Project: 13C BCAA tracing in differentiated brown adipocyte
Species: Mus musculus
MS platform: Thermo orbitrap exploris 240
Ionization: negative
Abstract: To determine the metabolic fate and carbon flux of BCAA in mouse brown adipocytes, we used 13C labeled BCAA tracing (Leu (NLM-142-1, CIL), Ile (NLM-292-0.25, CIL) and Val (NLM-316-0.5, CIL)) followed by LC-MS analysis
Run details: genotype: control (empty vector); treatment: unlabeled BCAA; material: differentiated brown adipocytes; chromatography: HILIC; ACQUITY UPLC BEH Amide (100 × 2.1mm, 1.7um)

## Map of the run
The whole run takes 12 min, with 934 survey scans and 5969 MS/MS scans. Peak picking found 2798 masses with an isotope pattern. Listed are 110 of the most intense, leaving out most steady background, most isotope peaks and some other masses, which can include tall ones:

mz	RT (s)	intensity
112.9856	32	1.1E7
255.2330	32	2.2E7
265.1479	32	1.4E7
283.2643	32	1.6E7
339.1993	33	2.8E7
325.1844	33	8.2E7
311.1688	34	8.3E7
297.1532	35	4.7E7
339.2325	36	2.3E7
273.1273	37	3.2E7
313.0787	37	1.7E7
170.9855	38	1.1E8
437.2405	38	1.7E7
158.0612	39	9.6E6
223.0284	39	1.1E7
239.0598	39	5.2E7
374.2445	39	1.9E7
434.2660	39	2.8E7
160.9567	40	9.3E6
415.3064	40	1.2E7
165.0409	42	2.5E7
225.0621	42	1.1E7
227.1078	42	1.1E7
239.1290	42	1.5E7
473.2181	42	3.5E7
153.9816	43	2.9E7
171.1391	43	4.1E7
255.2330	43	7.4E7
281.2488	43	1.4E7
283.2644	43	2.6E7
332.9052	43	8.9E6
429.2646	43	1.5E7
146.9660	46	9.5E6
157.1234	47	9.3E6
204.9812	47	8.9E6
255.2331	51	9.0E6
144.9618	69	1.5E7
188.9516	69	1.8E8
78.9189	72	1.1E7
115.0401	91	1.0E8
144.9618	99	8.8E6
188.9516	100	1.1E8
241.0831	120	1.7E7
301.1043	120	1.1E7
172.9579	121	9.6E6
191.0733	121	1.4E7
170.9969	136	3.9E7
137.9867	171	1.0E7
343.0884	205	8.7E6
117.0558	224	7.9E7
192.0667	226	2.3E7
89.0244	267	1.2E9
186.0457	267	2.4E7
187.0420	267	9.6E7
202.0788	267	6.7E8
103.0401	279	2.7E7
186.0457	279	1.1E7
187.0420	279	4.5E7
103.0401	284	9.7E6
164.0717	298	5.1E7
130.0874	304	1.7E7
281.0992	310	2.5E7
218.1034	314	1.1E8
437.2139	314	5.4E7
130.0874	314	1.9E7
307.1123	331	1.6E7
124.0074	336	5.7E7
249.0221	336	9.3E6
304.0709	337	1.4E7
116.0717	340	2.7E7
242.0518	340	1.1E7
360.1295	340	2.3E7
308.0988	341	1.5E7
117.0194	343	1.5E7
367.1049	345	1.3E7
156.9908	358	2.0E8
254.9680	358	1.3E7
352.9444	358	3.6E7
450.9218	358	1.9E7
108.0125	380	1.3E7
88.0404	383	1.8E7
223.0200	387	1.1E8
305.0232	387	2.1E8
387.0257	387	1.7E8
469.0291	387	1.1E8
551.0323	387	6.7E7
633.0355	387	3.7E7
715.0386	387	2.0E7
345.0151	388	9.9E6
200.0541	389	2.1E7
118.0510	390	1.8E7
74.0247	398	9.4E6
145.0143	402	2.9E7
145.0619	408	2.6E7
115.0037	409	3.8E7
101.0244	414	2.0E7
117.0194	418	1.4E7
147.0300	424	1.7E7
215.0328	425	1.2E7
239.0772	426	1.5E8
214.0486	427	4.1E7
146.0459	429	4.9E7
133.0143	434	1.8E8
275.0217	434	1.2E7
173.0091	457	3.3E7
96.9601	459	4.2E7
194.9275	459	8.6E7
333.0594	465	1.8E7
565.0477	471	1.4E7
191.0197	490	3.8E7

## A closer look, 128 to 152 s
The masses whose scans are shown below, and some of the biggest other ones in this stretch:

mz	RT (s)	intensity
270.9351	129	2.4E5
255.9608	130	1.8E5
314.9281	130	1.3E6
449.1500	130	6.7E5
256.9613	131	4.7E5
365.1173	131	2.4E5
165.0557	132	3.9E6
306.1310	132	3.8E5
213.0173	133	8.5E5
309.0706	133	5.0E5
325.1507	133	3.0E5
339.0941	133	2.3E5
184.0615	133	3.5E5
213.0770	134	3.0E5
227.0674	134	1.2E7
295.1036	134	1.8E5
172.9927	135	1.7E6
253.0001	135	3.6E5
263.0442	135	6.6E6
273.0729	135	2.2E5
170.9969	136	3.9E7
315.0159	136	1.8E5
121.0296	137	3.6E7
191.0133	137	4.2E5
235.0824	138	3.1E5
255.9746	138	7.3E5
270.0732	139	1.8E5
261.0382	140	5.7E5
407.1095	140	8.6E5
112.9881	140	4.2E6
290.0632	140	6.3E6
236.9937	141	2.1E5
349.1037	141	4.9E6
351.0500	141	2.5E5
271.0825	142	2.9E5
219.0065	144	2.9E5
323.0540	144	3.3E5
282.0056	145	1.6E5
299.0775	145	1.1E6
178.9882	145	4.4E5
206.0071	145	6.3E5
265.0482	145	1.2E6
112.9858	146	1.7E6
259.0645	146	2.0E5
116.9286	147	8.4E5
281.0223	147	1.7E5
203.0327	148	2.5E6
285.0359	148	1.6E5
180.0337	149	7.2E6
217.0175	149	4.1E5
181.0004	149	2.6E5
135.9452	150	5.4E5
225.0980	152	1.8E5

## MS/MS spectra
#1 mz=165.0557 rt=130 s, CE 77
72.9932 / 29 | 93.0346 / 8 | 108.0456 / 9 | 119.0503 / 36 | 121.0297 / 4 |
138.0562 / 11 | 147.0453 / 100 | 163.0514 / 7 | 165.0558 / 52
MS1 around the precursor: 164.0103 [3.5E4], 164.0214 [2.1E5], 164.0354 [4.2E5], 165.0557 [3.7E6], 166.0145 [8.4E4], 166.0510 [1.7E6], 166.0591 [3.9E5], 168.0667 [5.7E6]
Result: The ion is C9H9O3-.
Fragment ions: m/z 72.9932 C2HO3- (loss of C7H8); m/z 93.0346 C6H5O- (loss of C3H4O2); m/z 119.0503 C8H7O- (loss of CH2O2); m/z 121.0297 C7H5O2- (loss of C2H4O); m/z 147.0453 C9H7O2- (loss of H2O)

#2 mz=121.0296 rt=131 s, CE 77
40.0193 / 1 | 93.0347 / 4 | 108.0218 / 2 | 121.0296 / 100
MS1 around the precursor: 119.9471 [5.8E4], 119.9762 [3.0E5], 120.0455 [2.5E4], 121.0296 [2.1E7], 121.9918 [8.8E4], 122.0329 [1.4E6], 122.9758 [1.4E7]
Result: The ion is C7H5O2-. May be an in-source fragment.
Fragment ions: m/z 93.0347 C6H5O- (loss of CO); m/z 108.0218 C6H4O2-•; m/z 121.0296 C7H5O2- precursor

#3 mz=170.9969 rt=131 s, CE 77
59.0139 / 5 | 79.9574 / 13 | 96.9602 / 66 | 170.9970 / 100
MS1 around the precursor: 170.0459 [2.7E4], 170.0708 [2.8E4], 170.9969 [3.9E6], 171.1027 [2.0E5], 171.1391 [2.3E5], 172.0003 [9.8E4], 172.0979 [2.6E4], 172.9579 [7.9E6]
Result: The ion is C3H7O6S-.
Fragment ions: m/z 59.0139 C2H3O2-; m/z 96.9602 HO4S- (loss of C3H6O2); m/z 170.9970 C3H7O6S- precursor

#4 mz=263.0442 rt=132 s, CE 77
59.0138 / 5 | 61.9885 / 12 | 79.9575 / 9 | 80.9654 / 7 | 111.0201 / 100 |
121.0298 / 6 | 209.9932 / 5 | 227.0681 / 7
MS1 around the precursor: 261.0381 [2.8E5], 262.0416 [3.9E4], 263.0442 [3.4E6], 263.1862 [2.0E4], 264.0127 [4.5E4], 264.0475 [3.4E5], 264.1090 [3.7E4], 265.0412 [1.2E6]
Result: The ion is C9H12ClN2O5-.
Fragment ions: m/z 59.0138 C2H3O2-; m/z 111.0201 C4H3N2O2-; m/z 121.0298 C7H5O2-; m/z 227.0681 C9H11N2O5- (loss of HCl)

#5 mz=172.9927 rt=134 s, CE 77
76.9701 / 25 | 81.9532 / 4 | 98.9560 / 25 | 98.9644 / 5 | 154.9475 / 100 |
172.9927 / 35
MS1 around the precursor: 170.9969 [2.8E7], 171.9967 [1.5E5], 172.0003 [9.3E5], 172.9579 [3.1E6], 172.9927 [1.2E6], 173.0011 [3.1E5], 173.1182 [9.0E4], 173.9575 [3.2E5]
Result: Likely inorganic or metal-containing ion. The spectrum may be mixed.

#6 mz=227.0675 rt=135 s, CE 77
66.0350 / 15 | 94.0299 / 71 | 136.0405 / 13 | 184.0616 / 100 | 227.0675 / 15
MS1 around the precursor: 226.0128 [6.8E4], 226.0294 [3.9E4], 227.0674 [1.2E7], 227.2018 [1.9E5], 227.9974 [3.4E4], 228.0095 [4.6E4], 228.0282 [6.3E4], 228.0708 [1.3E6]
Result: Comes out with scan 4, and the two masses fit one molecule, C9H12N2O5, as [M+Cl]- there and [M-H]- here. deoxyuridine, C9H12N2O5, [M-H]-, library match (level 2). SMILES O=c1ccn(C2CC(O)C(CO)O2)c(=O)[nH]1.
Fragment ions: m/z 66.0350 C4H4N-; m/z 94.0299 C5H4NO-; m/z 136.0405 C7H6NO2- (loss of C2H5NO3); m/z 184.0616 C8H10NO4- (loss of HNCO); m/z 227.0675 C9H11N2O5- precursor

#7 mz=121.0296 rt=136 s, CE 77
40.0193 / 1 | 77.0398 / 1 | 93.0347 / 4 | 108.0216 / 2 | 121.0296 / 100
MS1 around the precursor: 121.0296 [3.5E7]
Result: The ion is C7H5O2-. May be an in-source fragment.
Fragment ions: m/z 77.0398 C6H5- (loss of CO2); m/z 93.0347 C6H5O- (loss of CO); m/z 108.0216 C6H4O2-•; m/z 121.0296 C7H5O2- precursor

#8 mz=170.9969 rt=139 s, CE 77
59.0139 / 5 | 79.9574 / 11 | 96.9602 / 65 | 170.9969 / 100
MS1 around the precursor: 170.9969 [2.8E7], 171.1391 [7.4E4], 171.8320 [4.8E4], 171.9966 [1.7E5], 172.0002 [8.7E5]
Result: The ion is C3H7O6S-.
Fragment ions: m/z 59.0139 C2H3O2-; m/z 96.9602 HO4S- (loss of C3H6O2); m/z 170.9969 C3H7O6S- precursor

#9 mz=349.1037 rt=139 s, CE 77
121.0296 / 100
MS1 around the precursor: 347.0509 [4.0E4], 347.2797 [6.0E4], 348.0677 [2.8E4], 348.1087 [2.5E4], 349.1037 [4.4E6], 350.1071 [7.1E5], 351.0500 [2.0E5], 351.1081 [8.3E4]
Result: Best ion formula, uncertain: C16H17N2O7-.
Fragment ions: m/z 121.0296 C7H5O2-

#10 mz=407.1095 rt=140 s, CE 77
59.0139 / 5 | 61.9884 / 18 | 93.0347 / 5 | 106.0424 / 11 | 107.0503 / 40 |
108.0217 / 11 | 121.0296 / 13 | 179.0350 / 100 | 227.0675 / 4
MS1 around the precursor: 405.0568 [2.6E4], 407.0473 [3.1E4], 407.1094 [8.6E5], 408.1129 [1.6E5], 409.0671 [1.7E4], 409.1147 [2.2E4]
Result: Level 4: C18H19N2O9-.
Fragment ions: m/z 59.0139 C2H3O2-; m/z 93.0347 C6H5O-; m/z 106.0424 C7H6O-•; m/z 107.0503 C7H7O-; m/z 108.0217 C6H4O2-•; m/z 121.0296 C7H5O2-; m/z 179.0350 C9H7O4-; m/z 227.0675 C9H11N2O5-

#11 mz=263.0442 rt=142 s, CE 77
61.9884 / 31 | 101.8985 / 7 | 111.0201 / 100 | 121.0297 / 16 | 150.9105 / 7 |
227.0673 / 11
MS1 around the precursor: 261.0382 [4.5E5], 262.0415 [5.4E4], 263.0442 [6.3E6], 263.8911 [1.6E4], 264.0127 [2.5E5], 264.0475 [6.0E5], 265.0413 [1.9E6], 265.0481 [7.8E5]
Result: Elutes with scan 6, and the two masses fit one molecule, C9H12N2O5, as [M-H]- there and [M+Cl]- here. So this ion is probably C9H12ClN2O5-.
Fragment ions: m/z 111.0201 C4H3N2O2-; m/z 121.0297 C7H5O2-; m/z 227.0673 C9H11N2O5- (loss of HCl)

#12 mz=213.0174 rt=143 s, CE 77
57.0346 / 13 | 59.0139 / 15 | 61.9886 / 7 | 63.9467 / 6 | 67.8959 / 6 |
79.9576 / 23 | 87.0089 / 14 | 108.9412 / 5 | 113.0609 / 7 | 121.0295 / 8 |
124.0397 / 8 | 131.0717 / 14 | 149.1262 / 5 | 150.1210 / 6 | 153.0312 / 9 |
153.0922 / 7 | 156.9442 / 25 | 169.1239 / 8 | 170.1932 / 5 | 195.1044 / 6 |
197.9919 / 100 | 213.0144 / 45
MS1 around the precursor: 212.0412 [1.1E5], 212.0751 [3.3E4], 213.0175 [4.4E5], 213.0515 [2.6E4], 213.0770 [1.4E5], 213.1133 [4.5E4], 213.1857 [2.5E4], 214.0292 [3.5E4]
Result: Best ion formula, uncertain: C6H10ClO6-. This scan alone may not settle the call.

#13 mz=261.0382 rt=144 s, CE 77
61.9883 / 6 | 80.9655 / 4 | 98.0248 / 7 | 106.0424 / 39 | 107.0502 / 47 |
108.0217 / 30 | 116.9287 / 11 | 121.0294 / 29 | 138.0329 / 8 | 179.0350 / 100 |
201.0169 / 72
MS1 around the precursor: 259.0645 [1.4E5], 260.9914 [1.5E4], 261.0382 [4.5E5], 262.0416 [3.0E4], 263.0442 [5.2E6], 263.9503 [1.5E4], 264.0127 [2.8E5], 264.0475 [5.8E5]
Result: Candidate ion formulas, none certain: C11H8F3O4- 0.29. Mass differences fit C2H4O2 to 201.0169. Low-mass fragments fit 107.0502 C7H7O-, 98.0248 C4H4NO2-.

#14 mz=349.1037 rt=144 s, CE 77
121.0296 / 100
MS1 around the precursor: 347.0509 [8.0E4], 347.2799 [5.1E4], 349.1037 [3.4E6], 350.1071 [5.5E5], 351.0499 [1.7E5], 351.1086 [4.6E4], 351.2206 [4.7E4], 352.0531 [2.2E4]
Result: Best ion formula, uncertain: C16H17N2O7-.
Fragment ions: m/z 121.0296 C7H5O2-

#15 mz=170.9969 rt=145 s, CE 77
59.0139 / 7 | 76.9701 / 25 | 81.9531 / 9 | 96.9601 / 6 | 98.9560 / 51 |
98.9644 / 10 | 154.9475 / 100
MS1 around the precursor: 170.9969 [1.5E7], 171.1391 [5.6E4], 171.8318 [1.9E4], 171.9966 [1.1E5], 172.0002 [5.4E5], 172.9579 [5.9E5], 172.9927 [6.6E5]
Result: Likely inorganic or metal-containing ion.

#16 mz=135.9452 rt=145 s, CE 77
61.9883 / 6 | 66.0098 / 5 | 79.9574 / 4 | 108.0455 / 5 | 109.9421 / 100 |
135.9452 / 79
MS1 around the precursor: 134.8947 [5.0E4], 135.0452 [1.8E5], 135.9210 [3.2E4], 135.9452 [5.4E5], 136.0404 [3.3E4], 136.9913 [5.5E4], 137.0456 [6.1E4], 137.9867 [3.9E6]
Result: Likely inorganic or metal-containing ion.

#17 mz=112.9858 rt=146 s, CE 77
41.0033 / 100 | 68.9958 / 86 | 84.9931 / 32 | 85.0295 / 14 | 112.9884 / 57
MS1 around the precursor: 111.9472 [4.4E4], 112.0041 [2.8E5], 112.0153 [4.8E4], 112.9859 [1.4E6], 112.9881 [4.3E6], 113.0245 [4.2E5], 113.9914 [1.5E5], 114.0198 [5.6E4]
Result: Mass differences fit CO2 to 68.9958. Low-mass fragments fit 41.0033 C2HO-.

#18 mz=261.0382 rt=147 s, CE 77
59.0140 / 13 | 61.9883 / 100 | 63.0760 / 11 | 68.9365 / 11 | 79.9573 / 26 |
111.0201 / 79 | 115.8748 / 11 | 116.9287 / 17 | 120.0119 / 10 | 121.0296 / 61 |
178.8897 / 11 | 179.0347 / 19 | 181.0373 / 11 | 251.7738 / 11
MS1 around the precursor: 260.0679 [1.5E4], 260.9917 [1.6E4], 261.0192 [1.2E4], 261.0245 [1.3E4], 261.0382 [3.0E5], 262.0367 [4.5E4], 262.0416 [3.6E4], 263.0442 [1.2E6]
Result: Low-mass fragments fit 111.0201 C4H3N2O2-, 59.0140 C2H3O2-.

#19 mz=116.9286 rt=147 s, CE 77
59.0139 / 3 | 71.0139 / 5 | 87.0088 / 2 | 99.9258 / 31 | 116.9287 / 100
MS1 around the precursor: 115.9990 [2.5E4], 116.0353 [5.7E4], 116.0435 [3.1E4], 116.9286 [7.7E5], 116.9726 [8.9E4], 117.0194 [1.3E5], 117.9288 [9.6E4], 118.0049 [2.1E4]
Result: No annotation.

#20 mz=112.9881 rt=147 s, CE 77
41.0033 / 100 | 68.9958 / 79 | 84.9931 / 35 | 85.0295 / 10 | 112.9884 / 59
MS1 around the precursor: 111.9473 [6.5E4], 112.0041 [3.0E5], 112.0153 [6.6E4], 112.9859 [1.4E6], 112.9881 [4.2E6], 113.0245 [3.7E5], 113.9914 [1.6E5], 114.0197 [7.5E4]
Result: Likely formula C4H2O4 ([M-H]-, ion C4HO4-).
Structure candidates for C4H2O4 [M-H]-, most likely first: 1,4-dioxine-2,3-dione, O=c1occoc1=O, p=12%; O=C1C=C(O)OC1=O (in silico), p=9%; 4-hydroxyfuran-2,3-dione, O=C1OC=C(O)C1=O, p=9%; something else, p=70%
Fragment ions: m/z 41.0033 C2HO- (loss of C2O3); m/z 84.9931 C3HO3- (loss of CO); m/z 112.9884 C4HO4- precursor

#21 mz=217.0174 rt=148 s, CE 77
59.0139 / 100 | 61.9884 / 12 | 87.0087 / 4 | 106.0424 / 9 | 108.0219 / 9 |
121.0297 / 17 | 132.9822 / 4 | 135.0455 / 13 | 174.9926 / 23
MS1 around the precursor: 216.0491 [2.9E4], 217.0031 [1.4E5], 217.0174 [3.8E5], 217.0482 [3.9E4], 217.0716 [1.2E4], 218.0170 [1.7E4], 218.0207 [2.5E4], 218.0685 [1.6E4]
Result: Candidate ion formulas, none certain: C8H9O5S- 0.89. Assuming C8H9O5S-: peaks explained: 135.0455 C8H7O2-, 121.0297 C7H5O2-, 87.0087 C3H3O3-, 59.0139 C2H3O2-.

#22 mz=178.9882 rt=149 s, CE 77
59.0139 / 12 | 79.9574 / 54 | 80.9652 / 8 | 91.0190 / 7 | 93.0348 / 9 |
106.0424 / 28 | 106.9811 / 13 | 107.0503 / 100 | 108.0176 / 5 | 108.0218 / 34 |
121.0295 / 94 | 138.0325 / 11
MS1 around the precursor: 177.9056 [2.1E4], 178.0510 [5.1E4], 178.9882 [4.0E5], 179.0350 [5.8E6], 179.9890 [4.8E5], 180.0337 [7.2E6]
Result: Low-mass fragments fit 59.0139 C2H3O2-. The spectrum may be mixed.

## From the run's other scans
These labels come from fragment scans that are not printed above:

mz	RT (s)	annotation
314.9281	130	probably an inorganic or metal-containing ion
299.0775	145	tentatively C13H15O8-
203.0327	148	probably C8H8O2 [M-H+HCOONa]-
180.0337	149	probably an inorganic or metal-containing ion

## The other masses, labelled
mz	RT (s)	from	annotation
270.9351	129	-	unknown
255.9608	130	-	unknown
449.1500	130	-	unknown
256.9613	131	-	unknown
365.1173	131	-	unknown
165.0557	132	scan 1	C9H9O3-
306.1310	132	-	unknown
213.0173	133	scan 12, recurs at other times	tentatively C6H10ClO6- (perhaps background, or a peak's tail)
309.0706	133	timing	probably [M-H+CH3COONa]- of the molecule that gives 227.0674 (putatively deoxyuridine)
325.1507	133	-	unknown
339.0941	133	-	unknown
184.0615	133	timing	probably an in-source fragment of the molecule that gives 227.0674 (putatively deoxyuridine)
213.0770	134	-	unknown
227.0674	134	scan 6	putatively deoxyuridine, C9H12N2O5 [M-H]-
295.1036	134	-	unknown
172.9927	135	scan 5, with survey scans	probably an isotope peak of 170.9969
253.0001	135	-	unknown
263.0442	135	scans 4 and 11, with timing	probably [M+Cl]- of the molecule that gives 227.0674 (putatively deoxyuridine)
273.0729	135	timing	probably [M+HCOO]- of the molecule that gives 227.0674 (putatively deoxyuridine)
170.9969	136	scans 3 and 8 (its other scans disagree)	C3H7O6S-
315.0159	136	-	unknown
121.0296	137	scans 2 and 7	C7H5O2-
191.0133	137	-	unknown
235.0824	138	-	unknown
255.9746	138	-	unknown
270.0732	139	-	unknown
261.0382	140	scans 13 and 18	unknown
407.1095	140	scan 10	C18H19N2O9-
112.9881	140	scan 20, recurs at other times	probably C4H2O4 [M-H]- (perhaps background, or a peak's tail)
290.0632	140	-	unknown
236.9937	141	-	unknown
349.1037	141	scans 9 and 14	tentatively C16H17N2O7-
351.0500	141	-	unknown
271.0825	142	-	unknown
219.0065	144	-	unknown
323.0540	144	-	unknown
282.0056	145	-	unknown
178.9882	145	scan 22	unknown
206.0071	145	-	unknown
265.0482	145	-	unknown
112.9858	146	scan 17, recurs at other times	unknown (perhaps background, or a peak's tail)
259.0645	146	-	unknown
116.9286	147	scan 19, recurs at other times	unknown (perhaps background, or a peak's tail)
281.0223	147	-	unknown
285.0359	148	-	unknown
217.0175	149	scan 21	unknown
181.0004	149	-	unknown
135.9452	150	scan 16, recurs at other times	probably an inorganic or metal-containing ion (perhaps background, or a peak's tail)
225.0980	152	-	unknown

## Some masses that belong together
- At 134 s, 5 masses probably come from one molecule, putatively deoxyuridine (C9H12N2O5): 227.0674 [M-H]-, 273.0729 [M+HCOO]-, 263.0442 [M+Cl]-, 309.0706 [M-H+CH3COONa]- and 184.0615 fragment.